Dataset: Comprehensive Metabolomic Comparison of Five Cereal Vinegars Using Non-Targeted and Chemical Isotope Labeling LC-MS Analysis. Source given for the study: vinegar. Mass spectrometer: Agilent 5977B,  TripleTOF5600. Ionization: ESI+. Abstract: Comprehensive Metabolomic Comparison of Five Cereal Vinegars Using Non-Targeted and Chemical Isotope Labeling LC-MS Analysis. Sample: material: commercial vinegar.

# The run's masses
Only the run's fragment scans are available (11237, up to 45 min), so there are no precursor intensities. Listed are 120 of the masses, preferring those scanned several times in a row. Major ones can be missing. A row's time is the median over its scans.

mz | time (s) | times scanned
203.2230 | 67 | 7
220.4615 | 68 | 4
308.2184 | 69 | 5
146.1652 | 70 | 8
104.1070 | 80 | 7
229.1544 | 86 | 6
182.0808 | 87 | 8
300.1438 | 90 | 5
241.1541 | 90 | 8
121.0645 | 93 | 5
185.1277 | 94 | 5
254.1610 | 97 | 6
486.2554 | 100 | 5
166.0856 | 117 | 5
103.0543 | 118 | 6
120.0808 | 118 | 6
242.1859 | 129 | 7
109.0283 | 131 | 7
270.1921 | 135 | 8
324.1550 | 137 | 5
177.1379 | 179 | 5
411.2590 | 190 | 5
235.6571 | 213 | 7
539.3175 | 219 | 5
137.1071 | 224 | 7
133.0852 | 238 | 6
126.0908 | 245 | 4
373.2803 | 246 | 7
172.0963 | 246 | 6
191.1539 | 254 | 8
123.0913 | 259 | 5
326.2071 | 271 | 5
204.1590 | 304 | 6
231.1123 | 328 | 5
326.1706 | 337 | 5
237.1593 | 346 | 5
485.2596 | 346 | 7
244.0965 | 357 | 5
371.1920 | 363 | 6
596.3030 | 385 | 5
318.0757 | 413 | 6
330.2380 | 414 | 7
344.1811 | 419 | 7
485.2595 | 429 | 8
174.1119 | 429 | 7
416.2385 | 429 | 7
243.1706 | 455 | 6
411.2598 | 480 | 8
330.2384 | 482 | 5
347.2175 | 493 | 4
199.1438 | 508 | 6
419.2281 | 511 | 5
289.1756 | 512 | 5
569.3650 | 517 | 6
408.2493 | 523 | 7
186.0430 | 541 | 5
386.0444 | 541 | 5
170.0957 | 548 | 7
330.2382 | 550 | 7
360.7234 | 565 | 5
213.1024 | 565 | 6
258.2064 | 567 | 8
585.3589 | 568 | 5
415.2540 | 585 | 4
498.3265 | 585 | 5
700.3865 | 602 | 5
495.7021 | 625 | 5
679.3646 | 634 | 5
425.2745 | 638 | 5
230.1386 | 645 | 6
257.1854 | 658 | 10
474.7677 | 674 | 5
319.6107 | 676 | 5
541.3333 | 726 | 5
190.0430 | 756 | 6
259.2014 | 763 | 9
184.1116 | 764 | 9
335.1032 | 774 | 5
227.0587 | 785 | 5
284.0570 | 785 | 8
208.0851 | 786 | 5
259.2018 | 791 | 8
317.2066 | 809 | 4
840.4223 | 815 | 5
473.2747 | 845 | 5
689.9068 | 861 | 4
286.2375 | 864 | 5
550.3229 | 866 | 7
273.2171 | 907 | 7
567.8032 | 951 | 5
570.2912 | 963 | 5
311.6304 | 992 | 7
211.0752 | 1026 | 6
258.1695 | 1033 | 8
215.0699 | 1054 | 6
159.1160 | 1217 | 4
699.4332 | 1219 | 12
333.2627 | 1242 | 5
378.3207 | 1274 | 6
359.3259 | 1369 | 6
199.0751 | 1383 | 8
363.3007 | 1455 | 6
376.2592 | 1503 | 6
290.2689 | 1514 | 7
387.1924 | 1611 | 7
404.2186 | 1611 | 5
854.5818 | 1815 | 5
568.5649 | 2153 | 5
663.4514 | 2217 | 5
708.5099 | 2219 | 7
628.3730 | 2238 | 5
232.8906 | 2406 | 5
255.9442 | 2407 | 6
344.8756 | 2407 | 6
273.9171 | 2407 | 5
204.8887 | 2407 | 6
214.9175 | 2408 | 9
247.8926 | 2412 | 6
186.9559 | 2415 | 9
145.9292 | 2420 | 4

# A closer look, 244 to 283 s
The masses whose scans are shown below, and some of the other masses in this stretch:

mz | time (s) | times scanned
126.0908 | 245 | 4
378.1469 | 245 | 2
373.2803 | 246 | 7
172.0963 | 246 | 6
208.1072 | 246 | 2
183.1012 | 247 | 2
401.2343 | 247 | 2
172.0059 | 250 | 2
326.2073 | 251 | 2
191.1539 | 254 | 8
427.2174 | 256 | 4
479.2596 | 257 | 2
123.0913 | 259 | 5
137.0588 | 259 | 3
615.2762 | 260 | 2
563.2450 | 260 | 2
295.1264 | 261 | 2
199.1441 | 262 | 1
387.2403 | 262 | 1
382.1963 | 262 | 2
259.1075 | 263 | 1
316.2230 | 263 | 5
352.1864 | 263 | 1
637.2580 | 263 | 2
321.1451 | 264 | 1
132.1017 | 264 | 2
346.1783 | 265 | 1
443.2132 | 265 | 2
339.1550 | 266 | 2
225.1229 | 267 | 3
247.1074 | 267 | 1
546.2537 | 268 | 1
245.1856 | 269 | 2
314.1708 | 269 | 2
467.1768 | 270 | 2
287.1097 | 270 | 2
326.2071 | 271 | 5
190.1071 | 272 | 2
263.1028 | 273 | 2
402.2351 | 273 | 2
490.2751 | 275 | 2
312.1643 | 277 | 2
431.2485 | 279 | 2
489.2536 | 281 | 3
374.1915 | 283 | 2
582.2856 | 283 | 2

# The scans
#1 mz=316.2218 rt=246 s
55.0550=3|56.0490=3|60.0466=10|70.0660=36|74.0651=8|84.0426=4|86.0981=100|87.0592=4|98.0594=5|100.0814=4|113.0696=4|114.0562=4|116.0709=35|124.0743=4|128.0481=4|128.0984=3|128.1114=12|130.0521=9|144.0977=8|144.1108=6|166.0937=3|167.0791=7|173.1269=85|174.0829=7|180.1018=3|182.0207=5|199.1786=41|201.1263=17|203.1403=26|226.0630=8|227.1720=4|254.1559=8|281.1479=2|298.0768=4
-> Best ion formula, uncertain: C15H30N3O4+. The call may need more than this one scan.

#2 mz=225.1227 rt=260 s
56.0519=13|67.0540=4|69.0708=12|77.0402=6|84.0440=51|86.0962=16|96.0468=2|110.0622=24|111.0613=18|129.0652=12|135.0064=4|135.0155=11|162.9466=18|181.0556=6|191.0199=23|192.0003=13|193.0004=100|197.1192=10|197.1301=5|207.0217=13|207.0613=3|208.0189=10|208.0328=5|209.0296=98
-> Best ion formula, uncertain: C11H17N2O3+. Some main peaks are unassigned, so the spectrum may be mixed.

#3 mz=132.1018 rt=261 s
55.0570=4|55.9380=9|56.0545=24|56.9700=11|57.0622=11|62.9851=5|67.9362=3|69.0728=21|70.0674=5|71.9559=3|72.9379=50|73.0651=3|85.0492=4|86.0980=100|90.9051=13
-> The ion is C6H14NO2+. Some main peaks are unassigned, so the spectrum may be mixed.

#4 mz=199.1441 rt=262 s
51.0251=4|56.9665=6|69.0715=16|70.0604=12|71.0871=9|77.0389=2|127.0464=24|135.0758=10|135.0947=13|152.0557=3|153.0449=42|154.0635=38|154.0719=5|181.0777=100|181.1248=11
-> Best ion formula, uncertain: C10H19N2O2+. A better scan would help confirm this. Some main peaks are unassigned, so the spectrum may be mixed.

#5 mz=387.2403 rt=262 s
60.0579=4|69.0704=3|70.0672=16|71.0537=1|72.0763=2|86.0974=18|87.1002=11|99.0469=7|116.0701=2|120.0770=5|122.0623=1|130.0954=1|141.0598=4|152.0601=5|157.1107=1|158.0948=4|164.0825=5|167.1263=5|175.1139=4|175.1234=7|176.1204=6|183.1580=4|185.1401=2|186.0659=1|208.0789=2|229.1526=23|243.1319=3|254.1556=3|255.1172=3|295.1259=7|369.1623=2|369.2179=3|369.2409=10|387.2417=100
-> By mass alone: 116.0701 C5H10NO2+, 86.0974 C5H12N+, 69.0704 C5H9+. Often a marker: 86.0974 (leucine or isoleucine immonium); isomers are possible.

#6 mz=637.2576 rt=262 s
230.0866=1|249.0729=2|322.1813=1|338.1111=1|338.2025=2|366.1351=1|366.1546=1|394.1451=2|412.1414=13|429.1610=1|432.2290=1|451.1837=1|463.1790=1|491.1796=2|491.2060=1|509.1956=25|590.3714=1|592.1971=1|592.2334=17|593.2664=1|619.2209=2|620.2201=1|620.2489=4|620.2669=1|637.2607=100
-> Likely formula C29H38N6O9 ([M+Na]+, ion C29H38N6NaO9+). Another ion of the same compound would help confirm this. Confidence 0.91.
Annotated peaks:
637.2607 = C29H38N6NaO9+ (precursor)
593.2664 = C28H38N6NaO7+ (loss of CO2)
394.1451 = C26H20NO3+
338.2025 = C12H28N5O6+
322.1813 = C21H24NO2+

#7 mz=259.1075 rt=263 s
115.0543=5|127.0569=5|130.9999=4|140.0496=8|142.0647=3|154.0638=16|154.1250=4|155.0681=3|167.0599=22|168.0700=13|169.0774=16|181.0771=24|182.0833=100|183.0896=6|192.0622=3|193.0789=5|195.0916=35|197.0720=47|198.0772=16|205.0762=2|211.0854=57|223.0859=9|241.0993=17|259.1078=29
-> Likely formula C14H14N2O3 ([M+H]+, ion C14H15N2O3+). Confidence 0.99.
Chance of each structure for C14H14N2O3 [M+H]+:
OCC(O)C(O)c1nccc2c1[nH]c1ccccc12 (in silico): 0.16
OC(O)C(O)Cc1nccc2c1[nH]c1ccccc12 (in silico): 0.03
other: 0.81
Annotated peaks:
259.1078 = C14H15N2O3+ (precursor)
241.0993 = C14H13N2O2+ (loss of H2O)
223.0859 = C14H11N2O+ (loss of 2 H2O)
197.0720 = C12H9N2O+ (loss of C2H6O2)
195.0916 = C13H11N2+ (loss of CH2O2 + H2O)
182.0833 = C12H10N2+•
181.0771 = C12H9N2+ (loss of C2H6O3)
169.0774 = C11H9N2+ (loss of C3H6O3)
167.0599 = C11H7N2+ (loss of C3H8O3)
154.0638 = C8H10O3+•
140.0496 = C10H6N+ (loss of C4H9NO3)
115.0543 = C9H7+ (loss of C5H8N2O3)

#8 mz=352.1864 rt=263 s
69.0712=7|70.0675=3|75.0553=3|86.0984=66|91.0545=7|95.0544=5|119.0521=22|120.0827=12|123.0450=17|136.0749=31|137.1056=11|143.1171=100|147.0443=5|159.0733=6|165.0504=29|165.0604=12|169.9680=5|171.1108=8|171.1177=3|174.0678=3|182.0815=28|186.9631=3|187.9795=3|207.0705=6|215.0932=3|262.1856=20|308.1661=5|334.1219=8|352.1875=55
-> Tentatively Gly-Ile-Tyr, CCC(C)C(NC(=O)CN)C(=O)NC(Cc1ccc(O)cc1)C(=O)O or a related isomer (C17H25N3O5, [M+H]+). A better scan would help confirm this. Confidence 0.51.
Chance of each structure for C17H25N3O5 [M+H]+:
Gly-Ile-Tyr, CCC(C)C(NC(=O)CN)C(=O)NC(Cc1ccc(O)cc1)C(=O)O: 0.10
Gly-Leu-Tyr, CC(C)CC(NC(=O)CN)C(=O)NC(Cc1ccc(O)cc1)C(=O)O: 0.07
Leu-Gly-Tyr, CC(C)CC(N)C(=O)NCC(=O)NC(Cc1ccc(O)cc1)C(=O)O: 0.05
Ile-Gly-Tyr, CCC(C)C(N)C(=O)NCC(=O)NC(Cc1ccc(O)cc1)C(=O)O: 0.04
other: 0.74
Annotated peaks:
352.1875 = C17H26N3O5+ (precursor)
182.0815 = C9H12NO3+ (loss of C8H14N2O2)
165.0504 = C4H9N2O5+ (loss of C13H17N)
147.0443 = C9H7O2+
143.1171 = C7H15N2O+
136.0749 = C8H10NO+
123.0450 = C7H7O2+
91.0545 = C7H7+

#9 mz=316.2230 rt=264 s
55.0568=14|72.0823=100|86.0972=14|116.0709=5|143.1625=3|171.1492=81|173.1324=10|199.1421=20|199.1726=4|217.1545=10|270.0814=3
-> By mass alone: 116.0709 C5H10NO2+, 86.0972 C5H12N+.

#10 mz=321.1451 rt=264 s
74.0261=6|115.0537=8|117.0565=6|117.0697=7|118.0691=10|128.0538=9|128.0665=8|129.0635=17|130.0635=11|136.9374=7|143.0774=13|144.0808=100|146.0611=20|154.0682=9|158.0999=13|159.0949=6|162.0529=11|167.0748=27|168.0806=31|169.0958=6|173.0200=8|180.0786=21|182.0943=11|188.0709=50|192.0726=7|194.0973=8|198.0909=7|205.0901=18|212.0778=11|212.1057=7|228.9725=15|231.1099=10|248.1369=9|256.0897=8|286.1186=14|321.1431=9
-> Likely formula C16H20N2O5 ([M+H]+, ion C16H21N2O5+). Confidence 0.90.
Annotated peaks:
321.1431 = C16H21N2O5+ (precursor)
205.0901 = C15H11N+•
198.0909 = C13H12NO+ (loss of C3H9NO4)
194.0973 = C14H12N+
188.0709 = C11H10NO2+ (loss of C5H11NO3)
182.0943 = C10H14O3+•
180.0786 = C10H12O3+•
173.0200 = C5H5N2O5+ (loss of C11H16)
168.0806 = C12H10N+ (loss of C4H11NO5)
146.0611 = C9H8NO+ (loss of C7H13NO4)
144.0808 = C10H10N+ (loss of C6H11NO5)
117.0697 = C9H9+
115.0537 = C9H7+

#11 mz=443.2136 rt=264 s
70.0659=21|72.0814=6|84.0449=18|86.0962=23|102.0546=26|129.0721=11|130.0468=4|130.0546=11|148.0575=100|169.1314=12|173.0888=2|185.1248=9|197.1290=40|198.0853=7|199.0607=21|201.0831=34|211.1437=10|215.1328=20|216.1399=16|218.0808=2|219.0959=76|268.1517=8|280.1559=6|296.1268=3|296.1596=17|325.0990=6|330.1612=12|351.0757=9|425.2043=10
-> Precursor loses H2O to 425.2043. By mass alone: 102.0546 C4H8NO2+, 86.0962 C5H12N+, 84.0449 C4H6NO+, 72.0814 C4H10N+, 70.0659 C4H8N+. Often a marker: 86.0962 (leucine or isoleucine immonium), 84.0449 (glutamate or glutamine fragment), 70.0659 (proline immonium); isomers are possible.

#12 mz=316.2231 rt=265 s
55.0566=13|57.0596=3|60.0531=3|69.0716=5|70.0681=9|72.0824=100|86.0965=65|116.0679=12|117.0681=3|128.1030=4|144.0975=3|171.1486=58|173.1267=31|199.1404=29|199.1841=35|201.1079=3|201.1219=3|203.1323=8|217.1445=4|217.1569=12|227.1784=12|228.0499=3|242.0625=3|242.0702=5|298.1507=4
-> The ion is C15H30N3O4+. A better scan would help confirm this. Some main peaks are unassigned, so the spectrum may be mixed.

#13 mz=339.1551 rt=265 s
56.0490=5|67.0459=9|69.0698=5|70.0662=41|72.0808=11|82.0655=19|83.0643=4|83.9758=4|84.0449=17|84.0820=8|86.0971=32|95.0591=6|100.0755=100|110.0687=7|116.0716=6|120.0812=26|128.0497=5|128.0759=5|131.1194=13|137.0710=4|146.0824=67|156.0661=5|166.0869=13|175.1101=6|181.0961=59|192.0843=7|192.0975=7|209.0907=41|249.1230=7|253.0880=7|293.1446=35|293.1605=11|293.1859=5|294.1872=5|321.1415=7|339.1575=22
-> Likely formula C16H22N2O6 ([M+H]+, ion C16H23N2O6+). Confidence 0.96.
Annotated peaks:
339.1575 = C16H23N2O6+ (precursor)
249.1230 = C13H17N2O3+ (loss of C3H6O3)
166.0869 = C9H12NO2+ (loss of C7H11NO4)
156.0661 = C7H10NO3+ (loss of C9H13NO3)
146.0824 = C6H12NO3+ (loss of C10H11NO3)
128.0497 = C9H6N+
120.0812 = C8H10N+
116.0716 = C5H10NO2+
100.0755 = C5H10NO+
86.0971 = C5H12N+
84.0820 = C5H10N+
84.0449 = C4H6NO+
82.0655 = C5H8N+
72.0808 = C4H10N+
70.0662 = C4H8N+
69.0698 = C5H9+
56.0490 = C3H6N+

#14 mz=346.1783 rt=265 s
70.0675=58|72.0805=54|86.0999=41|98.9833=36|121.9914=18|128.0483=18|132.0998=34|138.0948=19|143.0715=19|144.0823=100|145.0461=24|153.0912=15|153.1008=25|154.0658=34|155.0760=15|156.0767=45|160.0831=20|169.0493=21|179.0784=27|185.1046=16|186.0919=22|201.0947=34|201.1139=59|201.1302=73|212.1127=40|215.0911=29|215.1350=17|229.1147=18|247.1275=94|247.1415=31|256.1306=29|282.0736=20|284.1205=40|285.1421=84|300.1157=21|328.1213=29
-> By mass alone: 156.0767 C6H10N3O2+, 72.0805 C4H10N+.

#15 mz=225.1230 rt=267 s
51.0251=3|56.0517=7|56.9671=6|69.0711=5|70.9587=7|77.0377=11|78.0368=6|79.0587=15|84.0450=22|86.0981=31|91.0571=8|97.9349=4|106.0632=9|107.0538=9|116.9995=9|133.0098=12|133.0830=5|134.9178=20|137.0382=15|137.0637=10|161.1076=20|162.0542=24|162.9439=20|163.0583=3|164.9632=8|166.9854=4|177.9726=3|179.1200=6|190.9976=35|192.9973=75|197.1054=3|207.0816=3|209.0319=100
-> Likely formula C11H16N2O3 ([M+H]+, ion C11H17N2O3+). Some main peaks are unassigned, so the spectrum may be mixed.

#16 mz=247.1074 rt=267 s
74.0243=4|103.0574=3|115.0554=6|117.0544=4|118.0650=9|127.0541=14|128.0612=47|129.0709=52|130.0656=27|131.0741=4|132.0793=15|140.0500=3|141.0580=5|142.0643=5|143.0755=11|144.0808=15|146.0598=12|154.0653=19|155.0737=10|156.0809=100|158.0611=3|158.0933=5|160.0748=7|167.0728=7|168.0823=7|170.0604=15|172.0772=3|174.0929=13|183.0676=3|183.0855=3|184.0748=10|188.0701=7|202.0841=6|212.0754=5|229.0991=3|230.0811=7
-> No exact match. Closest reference: a known compound, COC(=O)C1(C)NCCc2c1[nH]c1ccccc21 ([M+H]+ 245.1285), shifted by +1.9793 (+O -CH2). So [M+H]+ of C13H14N2O3. The link is tentative.
Annotated peaks:
230.0811 = C13H12NO3+ (loss of NH3)
188.0701 = C11H10NO2+ (loss of C2H5NO)
184.0748 = C12H10NO+ (loss of CH5NO2)
170.0604 = C11H8NO+ (loss of C2H7NO2)
158.0611 = C10H8NO+ (loss of C3H7NO2)
156.0809 = C11H10N+ (loss of C2H5NO3)
154.0653 = C11H8N+ (loss of C2H7NO3)
146.0598 = C9H8NO+ (loss of C4H7NO2)
144.0808 = C10H10N+ (loss of C3H5NO3)
142.0643 = C10H8N+ (loss of C3H7NO3)
140.0500 = C10H6N+ (loss of C3H9NO3)
130.0656 = C9H8N+ (loss of C4H7NO3)
129.0709 = C10H9+ (loss of C3H6N2O3)
128.0612 = C10H8+•
127.0541 = C10H7+ (loss of C3H8N2O3)
118.0650 = C8H8N+ (loss of C5H7NO3)
117.0544 = C5H9O3+ (loss of C8H6N2)
115.0554 = C9H7+ (loss of C4H8N2O3)

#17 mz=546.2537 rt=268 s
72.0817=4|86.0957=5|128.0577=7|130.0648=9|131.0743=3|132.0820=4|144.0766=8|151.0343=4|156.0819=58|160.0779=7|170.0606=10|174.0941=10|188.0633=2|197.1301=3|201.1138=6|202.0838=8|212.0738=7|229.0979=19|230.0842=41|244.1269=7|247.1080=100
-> By mass alone: 156.0819 C11H10N+, 144.0766 C5H10N3O2+, 130.0648 C9H8N+.

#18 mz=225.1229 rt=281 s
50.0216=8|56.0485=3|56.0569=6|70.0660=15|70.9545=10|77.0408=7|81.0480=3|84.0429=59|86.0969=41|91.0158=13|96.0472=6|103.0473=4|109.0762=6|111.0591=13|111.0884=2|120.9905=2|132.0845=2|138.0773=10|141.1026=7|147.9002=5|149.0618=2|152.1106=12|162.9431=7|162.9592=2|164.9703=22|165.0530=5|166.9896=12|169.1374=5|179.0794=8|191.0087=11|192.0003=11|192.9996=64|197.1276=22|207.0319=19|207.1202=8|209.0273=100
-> Likely formula C11H16N2O3 ([M+H]+, ion C11H17N2O3+). Some main peaks are unassigned, so the spectrum may be mixed.

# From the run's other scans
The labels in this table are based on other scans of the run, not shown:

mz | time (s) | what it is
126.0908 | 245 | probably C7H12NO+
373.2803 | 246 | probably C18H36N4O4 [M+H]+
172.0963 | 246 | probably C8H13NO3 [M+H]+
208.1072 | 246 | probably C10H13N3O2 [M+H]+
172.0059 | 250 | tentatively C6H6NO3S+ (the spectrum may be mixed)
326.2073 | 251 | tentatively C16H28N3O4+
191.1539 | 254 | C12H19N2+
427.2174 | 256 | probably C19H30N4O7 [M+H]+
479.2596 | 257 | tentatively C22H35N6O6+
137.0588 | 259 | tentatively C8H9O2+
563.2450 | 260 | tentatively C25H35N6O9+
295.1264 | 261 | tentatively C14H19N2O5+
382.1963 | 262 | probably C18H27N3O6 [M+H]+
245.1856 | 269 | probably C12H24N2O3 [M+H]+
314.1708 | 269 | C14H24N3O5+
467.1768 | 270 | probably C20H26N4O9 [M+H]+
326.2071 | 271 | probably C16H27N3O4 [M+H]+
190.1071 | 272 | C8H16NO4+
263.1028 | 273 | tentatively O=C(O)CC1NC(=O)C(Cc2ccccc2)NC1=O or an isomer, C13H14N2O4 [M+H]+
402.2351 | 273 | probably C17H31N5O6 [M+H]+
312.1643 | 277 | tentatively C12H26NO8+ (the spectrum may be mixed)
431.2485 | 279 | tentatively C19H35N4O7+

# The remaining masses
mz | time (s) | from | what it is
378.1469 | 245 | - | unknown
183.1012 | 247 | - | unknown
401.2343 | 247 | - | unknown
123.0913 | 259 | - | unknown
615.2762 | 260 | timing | probably [M+H]+ of the molecule that gives 637.2580 (C29H38N6O9)
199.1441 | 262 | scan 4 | tentatively C10H19N2O2+ (the spectrum may be mixed)
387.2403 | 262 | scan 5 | unknown
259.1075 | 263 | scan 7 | probably C14H14N2O3 [M+H]+
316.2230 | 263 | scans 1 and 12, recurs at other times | tentatively C15H30N3O4+ (perhaps background, or a peak's tail)
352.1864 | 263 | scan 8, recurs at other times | tentatively Gly-Ile-Tyr or an isomer, C17H25N3O5 [M+H]+ (perhaps background, or a peak's tail)
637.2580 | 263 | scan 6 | probably C29H38N6O9 [M+Na]+
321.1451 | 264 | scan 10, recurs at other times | probably C16H20N2O5 [M+H]+ (perhaps background, or a peak's tail)
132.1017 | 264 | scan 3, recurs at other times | probably C6H14NO2+ (the spectrum may be mixed) (perhaps background, or a peak's tail)
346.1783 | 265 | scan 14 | unknown
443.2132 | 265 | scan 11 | unknown
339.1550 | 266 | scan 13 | probably C16H22N2O6 [M+H]+
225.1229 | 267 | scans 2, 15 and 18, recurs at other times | probably C11H16N2O3 [M+H]+ (the spectrum may be mixed) (perhaps background, or a peak's tail)
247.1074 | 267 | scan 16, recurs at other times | probably C13H14N2O3 [M+H]+ (perhaps background, or a peak's tail)
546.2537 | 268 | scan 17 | unknown
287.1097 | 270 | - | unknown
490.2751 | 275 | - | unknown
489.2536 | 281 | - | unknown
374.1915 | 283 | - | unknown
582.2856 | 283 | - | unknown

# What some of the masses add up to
- At 263 s, 2 masses probably come from one molecule, C29H38N6O9: 637.2580 [M+Na]+ and 615.2762 [M+H]+.